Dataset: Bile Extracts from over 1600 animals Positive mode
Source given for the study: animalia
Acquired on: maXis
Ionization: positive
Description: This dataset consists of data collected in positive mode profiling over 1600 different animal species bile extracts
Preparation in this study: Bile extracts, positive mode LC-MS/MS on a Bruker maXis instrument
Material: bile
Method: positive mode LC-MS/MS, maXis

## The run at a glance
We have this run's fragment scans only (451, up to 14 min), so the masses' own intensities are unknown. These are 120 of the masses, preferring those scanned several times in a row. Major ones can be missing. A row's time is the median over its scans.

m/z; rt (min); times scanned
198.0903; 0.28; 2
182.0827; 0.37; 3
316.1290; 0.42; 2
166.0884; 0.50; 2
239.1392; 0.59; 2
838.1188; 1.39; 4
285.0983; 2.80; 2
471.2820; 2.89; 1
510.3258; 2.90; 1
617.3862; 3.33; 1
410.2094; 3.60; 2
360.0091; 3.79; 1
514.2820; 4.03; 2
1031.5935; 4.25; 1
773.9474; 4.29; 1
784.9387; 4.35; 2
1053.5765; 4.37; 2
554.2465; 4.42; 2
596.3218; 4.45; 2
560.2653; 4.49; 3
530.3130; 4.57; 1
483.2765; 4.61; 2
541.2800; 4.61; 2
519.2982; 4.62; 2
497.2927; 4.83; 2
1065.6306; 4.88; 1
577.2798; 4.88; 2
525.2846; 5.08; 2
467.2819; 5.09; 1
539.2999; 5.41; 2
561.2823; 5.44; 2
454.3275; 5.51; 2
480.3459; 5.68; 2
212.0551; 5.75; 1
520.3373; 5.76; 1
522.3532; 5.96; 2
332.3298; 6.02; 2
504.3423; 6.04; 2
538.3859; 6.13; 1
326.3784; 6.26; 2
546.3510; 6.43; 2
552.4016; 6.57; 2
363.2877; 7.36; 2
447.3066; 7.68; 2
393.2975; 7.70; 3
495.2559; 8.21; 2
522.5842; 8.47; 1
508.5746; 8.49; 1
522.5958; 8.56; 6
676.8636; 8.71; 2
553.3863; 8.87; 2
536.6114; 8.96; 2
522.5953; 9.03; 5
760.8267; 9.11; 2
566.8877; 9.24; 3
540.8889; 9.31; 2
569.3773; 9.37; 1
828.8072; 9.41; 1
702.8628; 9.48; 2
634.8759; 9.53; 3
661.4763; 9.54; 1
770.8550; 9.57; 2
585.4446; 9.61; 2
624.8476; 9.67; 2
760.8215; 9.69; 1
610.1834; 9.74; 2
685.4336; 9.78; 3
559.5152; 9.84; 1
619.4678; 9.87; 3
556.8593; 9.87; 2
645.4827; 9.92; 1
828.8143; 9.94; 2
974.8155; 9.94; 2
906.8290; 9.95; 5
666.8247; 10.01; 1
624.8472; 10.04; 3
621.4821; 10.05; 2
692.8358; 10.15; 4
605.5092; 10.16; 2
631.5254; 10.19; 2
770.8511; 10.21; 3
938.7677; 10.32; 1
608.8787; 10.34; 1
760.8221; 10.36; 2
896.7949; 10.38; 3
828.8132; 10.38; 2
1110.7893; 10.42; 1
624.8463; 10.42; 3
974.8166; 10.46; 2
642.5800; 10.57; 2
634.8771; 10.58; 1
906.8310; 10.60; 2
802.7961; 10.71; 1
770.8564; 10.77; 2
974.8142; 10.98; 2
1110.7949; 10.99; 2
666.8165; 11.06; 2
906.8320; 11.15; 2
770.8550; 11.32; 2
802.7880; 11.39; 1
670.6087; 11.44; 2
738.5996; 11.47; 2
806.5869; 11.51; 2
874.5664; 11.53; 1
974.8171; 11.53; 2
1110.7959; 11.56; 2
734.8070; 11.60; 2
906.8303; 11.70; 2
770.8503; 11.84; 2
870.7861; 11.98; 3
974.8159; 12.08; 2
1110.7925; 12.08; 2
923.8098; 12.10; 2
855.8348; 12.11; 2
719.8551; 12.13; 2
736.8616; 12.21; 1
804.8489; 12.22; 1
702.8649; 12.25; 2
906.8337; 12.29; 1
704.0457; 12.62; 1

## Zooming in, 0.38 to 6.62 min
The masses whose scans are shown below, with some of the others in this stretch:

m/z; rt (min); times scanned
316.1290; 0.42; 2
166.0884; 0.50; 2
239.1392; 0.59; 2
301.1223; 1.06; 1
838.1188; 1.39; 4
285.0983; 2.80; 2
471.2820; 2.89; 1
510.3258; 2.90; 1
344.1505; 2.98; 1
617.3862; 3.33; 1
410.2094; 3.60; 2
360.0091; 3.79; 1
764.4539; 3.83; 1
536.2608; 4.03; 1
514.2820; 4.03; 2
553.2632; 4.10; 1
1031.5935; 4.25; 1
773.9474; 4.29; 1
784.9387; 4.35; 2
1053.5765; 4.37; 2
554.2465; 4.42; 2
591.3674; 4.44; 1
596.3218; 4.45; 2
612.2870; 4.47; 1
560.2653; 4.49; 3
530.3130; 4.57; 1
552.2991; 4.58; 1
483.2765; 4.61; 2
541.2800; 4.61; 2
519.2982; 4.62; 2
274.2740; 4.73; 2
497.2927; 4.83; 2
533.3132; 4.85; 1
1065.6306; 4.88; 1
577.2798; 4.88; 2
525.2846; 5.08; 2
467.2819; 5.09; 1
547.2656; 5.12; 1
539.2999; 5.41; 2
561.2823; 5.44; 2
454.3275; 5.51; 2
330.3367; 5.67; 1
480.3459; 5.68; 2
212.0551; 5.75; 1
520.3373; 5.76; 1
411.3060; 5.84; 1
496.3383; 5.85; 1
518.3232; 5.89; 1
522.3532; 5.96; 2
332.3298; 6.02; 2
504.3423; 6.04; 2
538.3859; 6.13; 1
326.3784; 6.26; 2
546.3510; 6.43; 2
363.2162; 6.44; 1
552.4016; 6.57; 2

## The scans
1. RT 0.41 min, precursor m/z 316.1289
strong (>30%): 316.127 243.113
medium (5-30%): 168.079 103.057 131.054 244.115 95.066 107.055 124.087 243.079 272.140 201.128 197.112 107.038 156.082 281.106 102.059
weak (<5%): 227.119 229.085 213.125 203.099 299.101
Best ion formula, uncertain: C16H18N3O4+. Estimated probability 0.54.
Fragment ions:
316.127 precursor
299.101 C16H15N2O4+
272.140 C15H18N3O2+
243.113 C14H15N2O2+
229.085 C14H13O3+
227.119 C14H15N2O+
201.128 C14H17O+
156.082 C11H10N+
124.087 C6H10N3+

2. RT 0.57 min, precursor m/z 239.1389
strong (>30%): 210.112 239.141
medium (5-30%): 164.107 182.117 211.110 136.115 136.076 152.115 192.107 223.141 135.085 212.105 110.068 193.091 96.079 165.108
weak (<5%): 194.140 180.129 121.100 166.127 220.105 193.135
Best ion formula, uncertain: C12H19N2O3+. Estimated probability 0.70.
Fragment ions:
239.141 precursor
210.112 C11H16NO3+
193.135 C11H17N2O+
182.117 C10H16NO2+
164.107 C10H14NO+
136.076 C8H10NO+
121.100 C9H13+
96.079 C6H10N+

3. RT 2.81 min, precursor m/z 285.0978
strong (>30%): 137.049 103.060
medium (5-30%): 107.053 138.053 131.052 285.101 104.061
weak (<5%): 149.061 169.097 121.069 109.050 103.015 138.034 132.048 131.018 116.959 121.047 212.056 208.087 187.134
Composition C14H13N4O3+; not identified further. This scan alone may not settle the call. Some main peaks are unassigned, so the spectrum may be mixed.

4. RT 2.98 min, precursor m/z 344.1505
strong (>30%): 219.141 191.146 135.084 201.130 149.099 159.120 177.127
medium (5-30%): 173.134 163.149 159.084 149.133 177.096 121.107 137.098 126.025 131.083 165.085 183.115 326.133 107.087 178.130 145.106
Best ion formula, uncertain: C16H26NO5S+. Estimated probability 0.54.
Fragment ions:
219.141 C11H23O2S+
201.130 C11H21OS+
191.146 C10H23OS+
183.115 C14H15+
177.127 C12H17O+
177.096 C8H17O2S+
173.134 C10H21S+
163.149 C12H19+
159.120 C9H19S+
159.084 C8H15OS+
149.133 C11H17+
149.099 C7H17OS+
145.106 C8H17S+
137.098 C9H13O+
135.084 C6H15OS+
107.087 C8H11+

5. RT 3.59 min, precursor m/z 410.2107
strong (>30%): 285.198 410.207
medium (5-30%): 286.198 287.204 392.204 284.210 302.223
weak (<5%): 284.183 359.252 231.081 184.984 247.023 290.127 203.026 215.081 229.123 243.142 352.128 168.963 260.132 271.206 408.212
Candidate ion formulas, none certain: C20H32N3O4S+, score 0.34.

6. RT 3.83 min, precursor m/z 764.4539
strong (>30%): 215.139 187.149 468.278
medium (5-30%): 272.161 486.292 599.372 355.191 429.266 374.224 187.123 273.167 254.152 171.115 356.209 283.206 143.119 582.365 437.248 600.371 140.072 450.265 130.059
By mass alone: 143.119 C7H15N2O+, 140.072 C7H10NO2+.

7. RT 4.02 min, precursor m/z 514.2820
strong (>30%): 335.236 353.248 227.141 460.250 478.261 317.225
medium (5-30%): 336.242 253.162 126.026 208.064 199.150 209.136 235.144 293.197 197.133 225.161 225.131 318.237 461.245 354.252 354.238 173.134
Tentatively 7-oxo-taurodeoxycholate, CC(CCC(=O)NCCS(=O)(=O)O)C1CCC2C3C(=O)CC4CC(O)CCC4(C)C3CC(O)C12C (C26H43NO7S, [M+H]+). Estimated probability 0.68. Likely class: Steroids and steroid derivatives.
Fragment ions:
478.261 C26H40NO5S+
460.250 C26H38NO4S+
335.236 C24H31O+
317.225 C24H29+
293.197 C14H29O6+
227.141 C16H19O+
225.161 C17H21+
209.136 C13H21S+
208.064 C7H14NO4S+
199.150 C12H23S+
197.133 C15H17+
173.134 C10H21S+
Structure candidates for C26H43NO7S [M+H]+, most likely first:
7-oxo-taurodeoxycholate, CC(CCC(=O)NCCS(=O)(=O)O)C1CCC2C3C(=O)CC4CC(O)CCC4(C)C3CC(O)C12C (0.68)
not listed (0.32)

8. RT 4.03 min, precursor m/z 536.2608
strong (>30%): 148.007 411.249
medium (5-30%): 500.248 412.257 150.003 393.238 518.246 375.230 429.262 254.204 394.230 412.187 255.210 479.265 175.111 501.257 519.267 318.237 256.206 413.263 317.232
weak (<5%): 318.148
Elutes with scan 7, and the two masses fit one molecule, C26H43NO7S, as [M+H]+ there and [M+Na]+ here. Going by this scan only: Likely CC(CCC(=O)NCCS(=O)(=O)O)C1CCC2C3C(O)CC4CC(=O)CCC4(C)C3CC(O)C12C or a close isomer (C26H43NO7S, [M+Na]+). Estimated probability 0.74. Likely class: Steroids and steroid derivatives.
Fragment ions:
318.148 C16H25NNaO2S+
175.111 C12H15O+
150.003 C3H4NO6+
148.007 C4H6NO3S+
Structure candidates for C26H43NO7S [M+Na]+, most likely first:
CC(CCC(=O)NCCS(=O)(=O)O)C1CCC2C3C(O)CC4CC(=O)CCC4(C)C3CC(O)C12C (0.27)
not listed (0.73)

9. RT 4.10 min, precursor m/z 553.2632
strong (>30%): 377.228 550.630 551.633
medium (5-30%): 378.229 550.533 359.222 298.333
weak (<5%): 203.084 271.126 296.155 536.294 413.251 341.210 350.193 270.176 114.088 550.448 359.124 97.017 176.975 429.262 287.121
Best ion formula, uncertain: C26H42NaO11+. Some main peaks are unassigned, so the spectrum may be mixed.

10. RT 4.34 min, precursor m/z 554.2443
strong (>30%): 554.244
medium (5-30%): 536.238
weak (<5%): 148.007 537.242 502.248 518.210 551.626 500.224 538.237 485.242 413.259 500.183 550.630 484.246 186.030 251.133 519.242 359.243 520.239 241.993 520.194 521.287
Best ion formula, uncertain: C29H36N3O8+. This scan alone may not settle the call.

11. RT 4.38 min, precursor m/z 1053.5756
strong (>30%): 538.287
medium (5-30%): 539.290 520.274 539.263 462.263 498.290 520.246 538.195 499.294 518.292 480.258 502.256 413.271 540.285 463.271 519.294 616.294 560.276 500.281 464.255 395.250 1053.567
Best ion formula, uncertain: C52H90N2NaO14S2+. Some main peaks are unassigned, so the spectrum may be mixed.

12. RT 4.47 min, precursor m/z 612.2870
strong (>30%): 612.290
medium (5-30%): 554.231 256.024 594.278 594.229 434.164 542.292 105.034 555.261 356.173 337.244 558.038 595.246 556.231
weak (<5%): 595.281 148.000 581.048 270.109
C36H39FN3O5+ fits the precursor's mass; [M+H]+ of C36H38FN3O5. Structure not assigned.
Fragment ions:
612.290 precursor
594.278 C36H37FN3O4+
555.261 C34H36FN2O4+
554.231 C34H33FNO5+
434.164 C28H21FN3O+
270.109 C11H16N3O5+

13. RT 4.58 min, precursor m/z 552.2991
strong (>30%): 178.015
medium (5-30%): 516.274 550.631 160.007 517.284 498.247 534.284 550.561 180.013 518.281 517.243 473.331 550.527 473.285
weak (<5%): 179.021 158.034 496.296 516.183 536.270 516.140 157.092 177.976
Best ion formula, uncertain: C27H47NNaO7S+. Estimated probability 0.54. Likely class: Steroids and steroid derivatives.
Fragment ions:
536.270 C26H43NNaO7S+
534.284 C27H45NNaO6S+
160.007 C5H6NO3S+

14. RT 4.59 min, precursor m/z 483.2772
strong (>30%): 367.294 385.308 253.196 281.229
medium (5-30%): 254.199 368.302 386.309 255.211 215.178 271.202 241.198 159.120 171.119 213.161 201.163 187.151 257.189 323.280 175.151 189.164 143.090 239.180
Ion C26H43O6S+, likely [M+H-2H2O]+ of C26H46O8S; structure open. Estimated probability 0.92.
Fragment ions:
385.308 C26H41O2+
323.280 C21H39S+
257.189 C18H25O+
241.198 C15H29S+
215.178 C16H23+
201.163 C15H21+
189.164 C14H21+
187.151 C11H23S+
175.151 C10H23S+
171.119 C10H19S+
159.120 C9H19S+
143.090 C8H15S+

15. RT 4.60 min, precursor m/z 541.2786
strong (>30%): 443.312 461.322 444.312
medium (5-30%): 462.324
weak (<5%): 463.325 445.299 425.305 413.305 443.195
C26H46O8S, [M+Na]+, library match (level 2). SMILES C(CC(CCO)OS(=O)(=O)O)C(C)C1CCC2C3C(O)CC4CC(O)CCC4(C)C3CC(O)C12C.
Fragment ions:
461.322 C26H46NaO5+
443.312 C26H44NaO4+

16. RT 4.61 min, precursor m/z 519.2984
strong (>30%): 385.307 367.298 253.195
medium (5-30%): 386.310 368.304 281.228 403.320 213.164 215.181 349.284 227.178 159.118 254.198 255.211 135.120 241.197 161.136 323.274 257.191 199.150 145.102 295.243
Appears at about the same time as scan 15, and together they fit one molecule, C26H46O8S, as [M+Na]+ there and [M+H]+ here. So this ion is probably C26H47O8S+.

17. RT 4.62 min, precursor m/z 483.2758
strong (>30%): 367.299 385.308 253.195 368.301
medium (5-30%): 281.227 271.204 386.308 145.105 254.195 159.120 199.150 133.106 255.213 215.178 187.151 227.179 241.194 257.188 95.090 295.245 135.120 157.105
Composition C26H43O6S+; not identified further. Estimated probability 1.00. Likely class: Steroids and steroid derivatives.
Fragment ions:
385.308 C26H41O2+
367.299 C23H43OS+
295.245 C19H35S+
271.204 C19H27O+
257.188 C18H25O+
253.195 C19H25+
241.194 C18H25+
227.179 C17H23+
215.178 C16H23+
199.150 C12H23S+
187.151 C11H23S+
159.120 C9H19S+
157.105 C9H17S+
145.105 C8H17S+
133.106 C7H17S+

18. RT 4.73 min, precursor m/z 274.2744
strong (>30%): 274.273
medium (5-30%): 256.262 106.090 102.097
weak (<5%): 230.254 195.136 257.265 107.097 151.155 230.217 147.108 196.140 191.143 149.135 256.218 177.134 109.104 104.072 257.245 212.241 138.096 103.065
Best ion formula, uncertain: C16H36NO2+.

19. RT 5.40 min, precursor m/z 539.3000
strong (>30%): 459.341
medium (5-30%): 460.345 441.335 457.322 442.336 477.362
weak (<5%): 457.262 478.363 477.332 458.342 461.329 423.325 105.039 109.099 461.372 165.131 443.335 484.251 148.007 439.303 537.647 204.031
Ion C27H48NaO7S+, likely [M+Na]+ of C27H48O7S; structure open. This scan alone may not settle the call. Estimated probability 0.91.
Fragment ions:
459.341 C27H48NaO4+
441.335 C27H46NaO3+
Structure candidates for C27H48O7S [M+Na]+, most likely first:
CC(CO)CCCC(C)C1CCC2C3C(O)CC4C(O)C(OS(=O)(=O)O)CCC4(C)C3CCC12C (0.06)
CC(C)C(CCC(C)C1CC(O)C2C3CC(O)C4CC(O)CCC4(C)C3CCC12C)OS(=O)(=O)O (0.06)
not listed (0.88)

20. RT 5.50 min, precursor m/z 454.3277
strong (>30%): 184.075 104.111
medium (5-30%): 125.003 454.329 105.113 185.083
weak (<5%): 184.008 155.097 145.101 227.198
Composition C22H49NO6P+; not identified further.

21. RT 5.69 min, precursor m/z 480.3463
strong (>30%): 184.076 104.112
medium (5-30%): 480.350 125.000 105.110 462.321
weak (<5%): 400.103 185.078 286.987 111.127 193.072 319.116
Best ion formula, uncertain: C24H51NO6P+. This scan alone may not settle the call.

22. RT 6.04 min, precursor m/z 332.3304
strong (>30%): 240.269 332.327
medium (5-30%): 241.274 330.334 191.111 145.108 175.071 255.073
[M]+ of C23H42N; a weak lead is Benzyl-dimethyl-tetradecylammonium, CCCCCCCCCCCCCC[N+](C)(C)Cc1ccccc1 or something close to it. Estimated probability 0.62. Likely class: Benzene and substituted derivatives.
Fragment ions:
332.327 precursor
240.269 C16H34N+

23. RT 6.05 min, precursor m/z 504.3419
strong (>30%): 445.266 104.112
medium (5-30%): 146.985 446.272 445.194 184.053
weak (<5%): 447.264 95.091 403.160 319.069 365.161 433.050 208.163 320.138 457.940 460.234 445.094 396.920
A weak lead: LPC O-16:0, C24H52NO6P, [M+Na]+. This scan alone may not settle the call. Estimated probability 0.55.
Fragment ions:
445.266 C21H43NaO6P+
146.985 C4H4O4P+

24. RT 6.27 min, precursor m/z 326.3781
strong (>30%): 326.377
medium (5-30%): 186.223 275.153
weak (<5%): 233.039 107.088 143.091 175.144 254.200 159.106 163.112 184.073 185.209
[M]+ of C22H48N; a weak lead is Didecyl-dimethylammonium, CCCCCCCCCC[N+](C)(C)CCCCCCCCCC or something close to it.

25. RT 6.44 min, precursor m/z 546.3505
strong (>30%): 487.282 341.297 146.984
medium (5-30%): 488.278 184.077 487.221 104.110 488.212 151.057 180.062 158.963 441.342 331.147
A weak lead: LPC 18:0, C26H54NO7P, [M+Na]+. Estimated probability 0.52.
Fragment ions:
488.278 C22H44NNaO7P+
487.282 C23H45NaO7P+
146.984 C4H4O4P+

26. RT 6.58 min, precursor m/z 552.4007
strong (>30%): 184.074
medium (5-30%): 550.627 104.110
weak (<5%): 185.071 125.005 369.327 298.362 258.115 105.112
Ion C28H59NO7P+, likely [M+H]+ of C28H58NO7P; structure open. Estimated probability 0.90. Likely class: Glycerophospholipids.

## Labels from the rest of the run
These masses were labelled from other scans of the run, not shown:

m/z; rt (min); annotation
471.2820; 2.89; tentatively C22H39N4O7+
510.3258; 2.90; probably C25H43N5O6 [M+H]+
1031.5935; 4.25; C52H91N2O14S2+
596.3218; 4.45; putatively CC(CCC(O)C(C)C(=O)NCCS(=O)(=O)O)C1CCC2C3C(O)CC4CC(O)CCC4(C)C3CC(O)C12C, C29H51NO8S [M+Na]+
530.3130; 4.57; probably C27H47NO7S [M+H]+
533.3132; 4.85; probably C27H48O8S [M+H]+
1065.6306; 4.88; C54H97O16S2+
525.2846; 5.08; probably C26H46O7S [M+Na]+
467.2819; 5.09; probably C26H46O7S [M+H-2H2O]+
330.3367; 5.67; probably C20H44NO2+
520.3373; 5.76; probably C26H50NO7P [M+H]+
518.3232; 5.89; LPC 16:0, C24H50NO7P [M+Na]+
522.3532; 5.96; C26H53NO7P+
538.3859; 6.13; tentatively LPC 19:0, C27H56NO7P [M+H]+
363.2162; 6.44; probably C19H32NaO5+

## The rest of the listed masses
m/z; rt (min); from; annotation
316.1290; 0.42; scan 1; tentatively C16H18N3O4+
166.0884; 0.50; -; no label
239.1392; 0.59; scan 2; tentatively C12H19N2O3+
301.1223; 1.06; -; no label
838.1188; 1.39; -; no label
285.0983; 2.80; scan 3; probably C14H13N4O3+ (the spectrum may be mixed)
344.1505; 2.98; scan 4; tentatively C16H26NO5S+
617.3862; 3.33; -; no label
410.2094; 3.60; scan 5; no label
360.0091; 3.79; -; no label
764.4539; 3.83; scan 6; no label
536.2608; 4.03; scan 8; likely CC(CCC(=O)NCCS(=O)(=O)O)C1CCC2C3C(O)CC4CC(=O)CCC4(C)C3CC(O)C12C or an isomer, C26H43NO7S [M+Na]+
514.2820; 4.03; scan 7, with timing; tentatively 7-oxo-taurodeoxycholate, C26H43NO7S [M+H]+, though it may just be [M+H]+ of the molecule that gives 536.2608 (C26H43NO7S)
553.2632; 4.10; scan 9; tentatively C26H42NaO11+ (the spectrum may be mixed)
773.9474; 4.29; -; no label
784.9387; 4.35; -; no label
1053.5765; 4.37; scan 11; tentatively C52H90N2NaO14S2+ (the spectrum may be mixed)
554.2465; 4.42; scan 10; tentatively C29H36N3O8+
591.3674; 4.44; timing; probably [M+NH4]+ of the molecule that gives 596.3218 (C29H51NO8S)
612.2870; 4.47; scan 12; probably C36H38FN3O5 [M+H]+
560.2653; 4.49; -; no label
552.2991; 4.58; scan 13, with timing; probably [M+Na]+ of the molecule that gives 530.3130 (C27H47NO7S)
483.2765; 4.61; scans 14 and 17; probably C26H46O8S [M+H-2H2O]+
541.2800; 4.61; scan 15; putatively CC(CCC(CCO)OS(=O)(=O)O)C1CCC2C3C(O)CC4CC(O)CCC4(C)C3CC(O)C12C, C26H46O8S [M+Na]+
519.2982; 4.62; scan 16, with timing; probably [M+H]+ of the molecule that gives 541.2800 (C26H46O8S)
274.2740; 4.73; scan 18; tentatively C16H36NO2+
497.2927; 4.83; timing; probably [M+H-2H2O]+ of the molecule that gives 533.3132 (C27H48O8S)
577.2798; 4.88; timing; probably [M+2Na-H]+ of the molecule that gives 533.3132 (C27H48O8S)
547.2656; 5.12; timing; probably [M+2Na-H]+ of the molecule that gives 525.2846 (C26H46O7S)
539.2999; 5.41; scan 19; probably C27H48O7S [M+Na]+
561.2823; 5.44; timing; probably [M+2Na-H]+ of the molecule that gives 539.2999 (C27H48O7S)
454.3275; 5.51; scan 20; probably C22H49NO6P+
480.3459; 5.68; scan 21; tentatively C24H51NO6P+
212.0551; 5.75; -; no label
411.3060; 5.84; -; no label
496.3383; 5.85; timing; probably [M+H]+ of the molecule that gives 518.3232 (LPC 16:0)
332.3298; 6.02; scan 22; tentatively Benzyl-dimethyl-tetradecylammonium or an isomer, C23H42N [M]+, usually a lab contaminant
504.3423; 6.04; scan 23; tentatively LPC O-16:0, C24H52NO6P [M+Na]+
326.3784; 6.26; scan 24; tentatively Didecyl-dimethylammonium or an isomer, C22H48N [M]+, usually a lab contaminant
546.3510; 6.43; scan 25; tentatively LPC 18:0, C26H54NO7P [M+Na]+
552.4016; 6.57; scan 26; probably C28H58NO7P [M+H]+

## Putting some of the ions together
- At 4.45 min, 2 masses probably come from one molecule, putatively CC(CCC(O)C(C)C(=O)NCCS(=O)(=O)O)C1CCC2C3C(O)CC4CC(O)CCC4(C)C3CC(O)C12C (C29H51NO8S): 596.3218 [M+Na]+ and 591.3674 [M+NH4]+.
- At 4.57 min, 2 masses probably come from one molecule, C27H47NO7S: 530.3130 [M+H]+ and 552.2991 [M+Na]+.
- At 4.61 min, 2 masses probably come from one molecule, putatively CC(CCC(CCO)OS(=O)(=O)O)C1CCC2C3C(O)CC4CC(O)CCC4(C)C3CC(O)C12C (C26H46O8S): 541.2800 [M+Na]+ and 519.2982 [M+H]+.
- At 4.85 min, 3 masses probably come from one molecule, C27H48O8S: 533.3132 [M+H]+, 497.2927 [M+H-2H2O]+ and 577.2798 [M+2Na-H]+.
- At 5.08 min, 2 masses probably come from one molecule, C26H46O7S: 525.2846 [M+Na]+ and 547.2656 [M+2Na-H]+.
- At 5.41 min, 2 masses probably come from one molecule, C27H48O7S: 539.2999 [M+Na]+ and 561.2823 [M+2Na-H]+.
- At 5.89 min, 2 masses probably come from one molecule, LPC 16:0 (C24H50NO7P): 518.3232 [M+Na]+ and 496.3383 [M+H]+.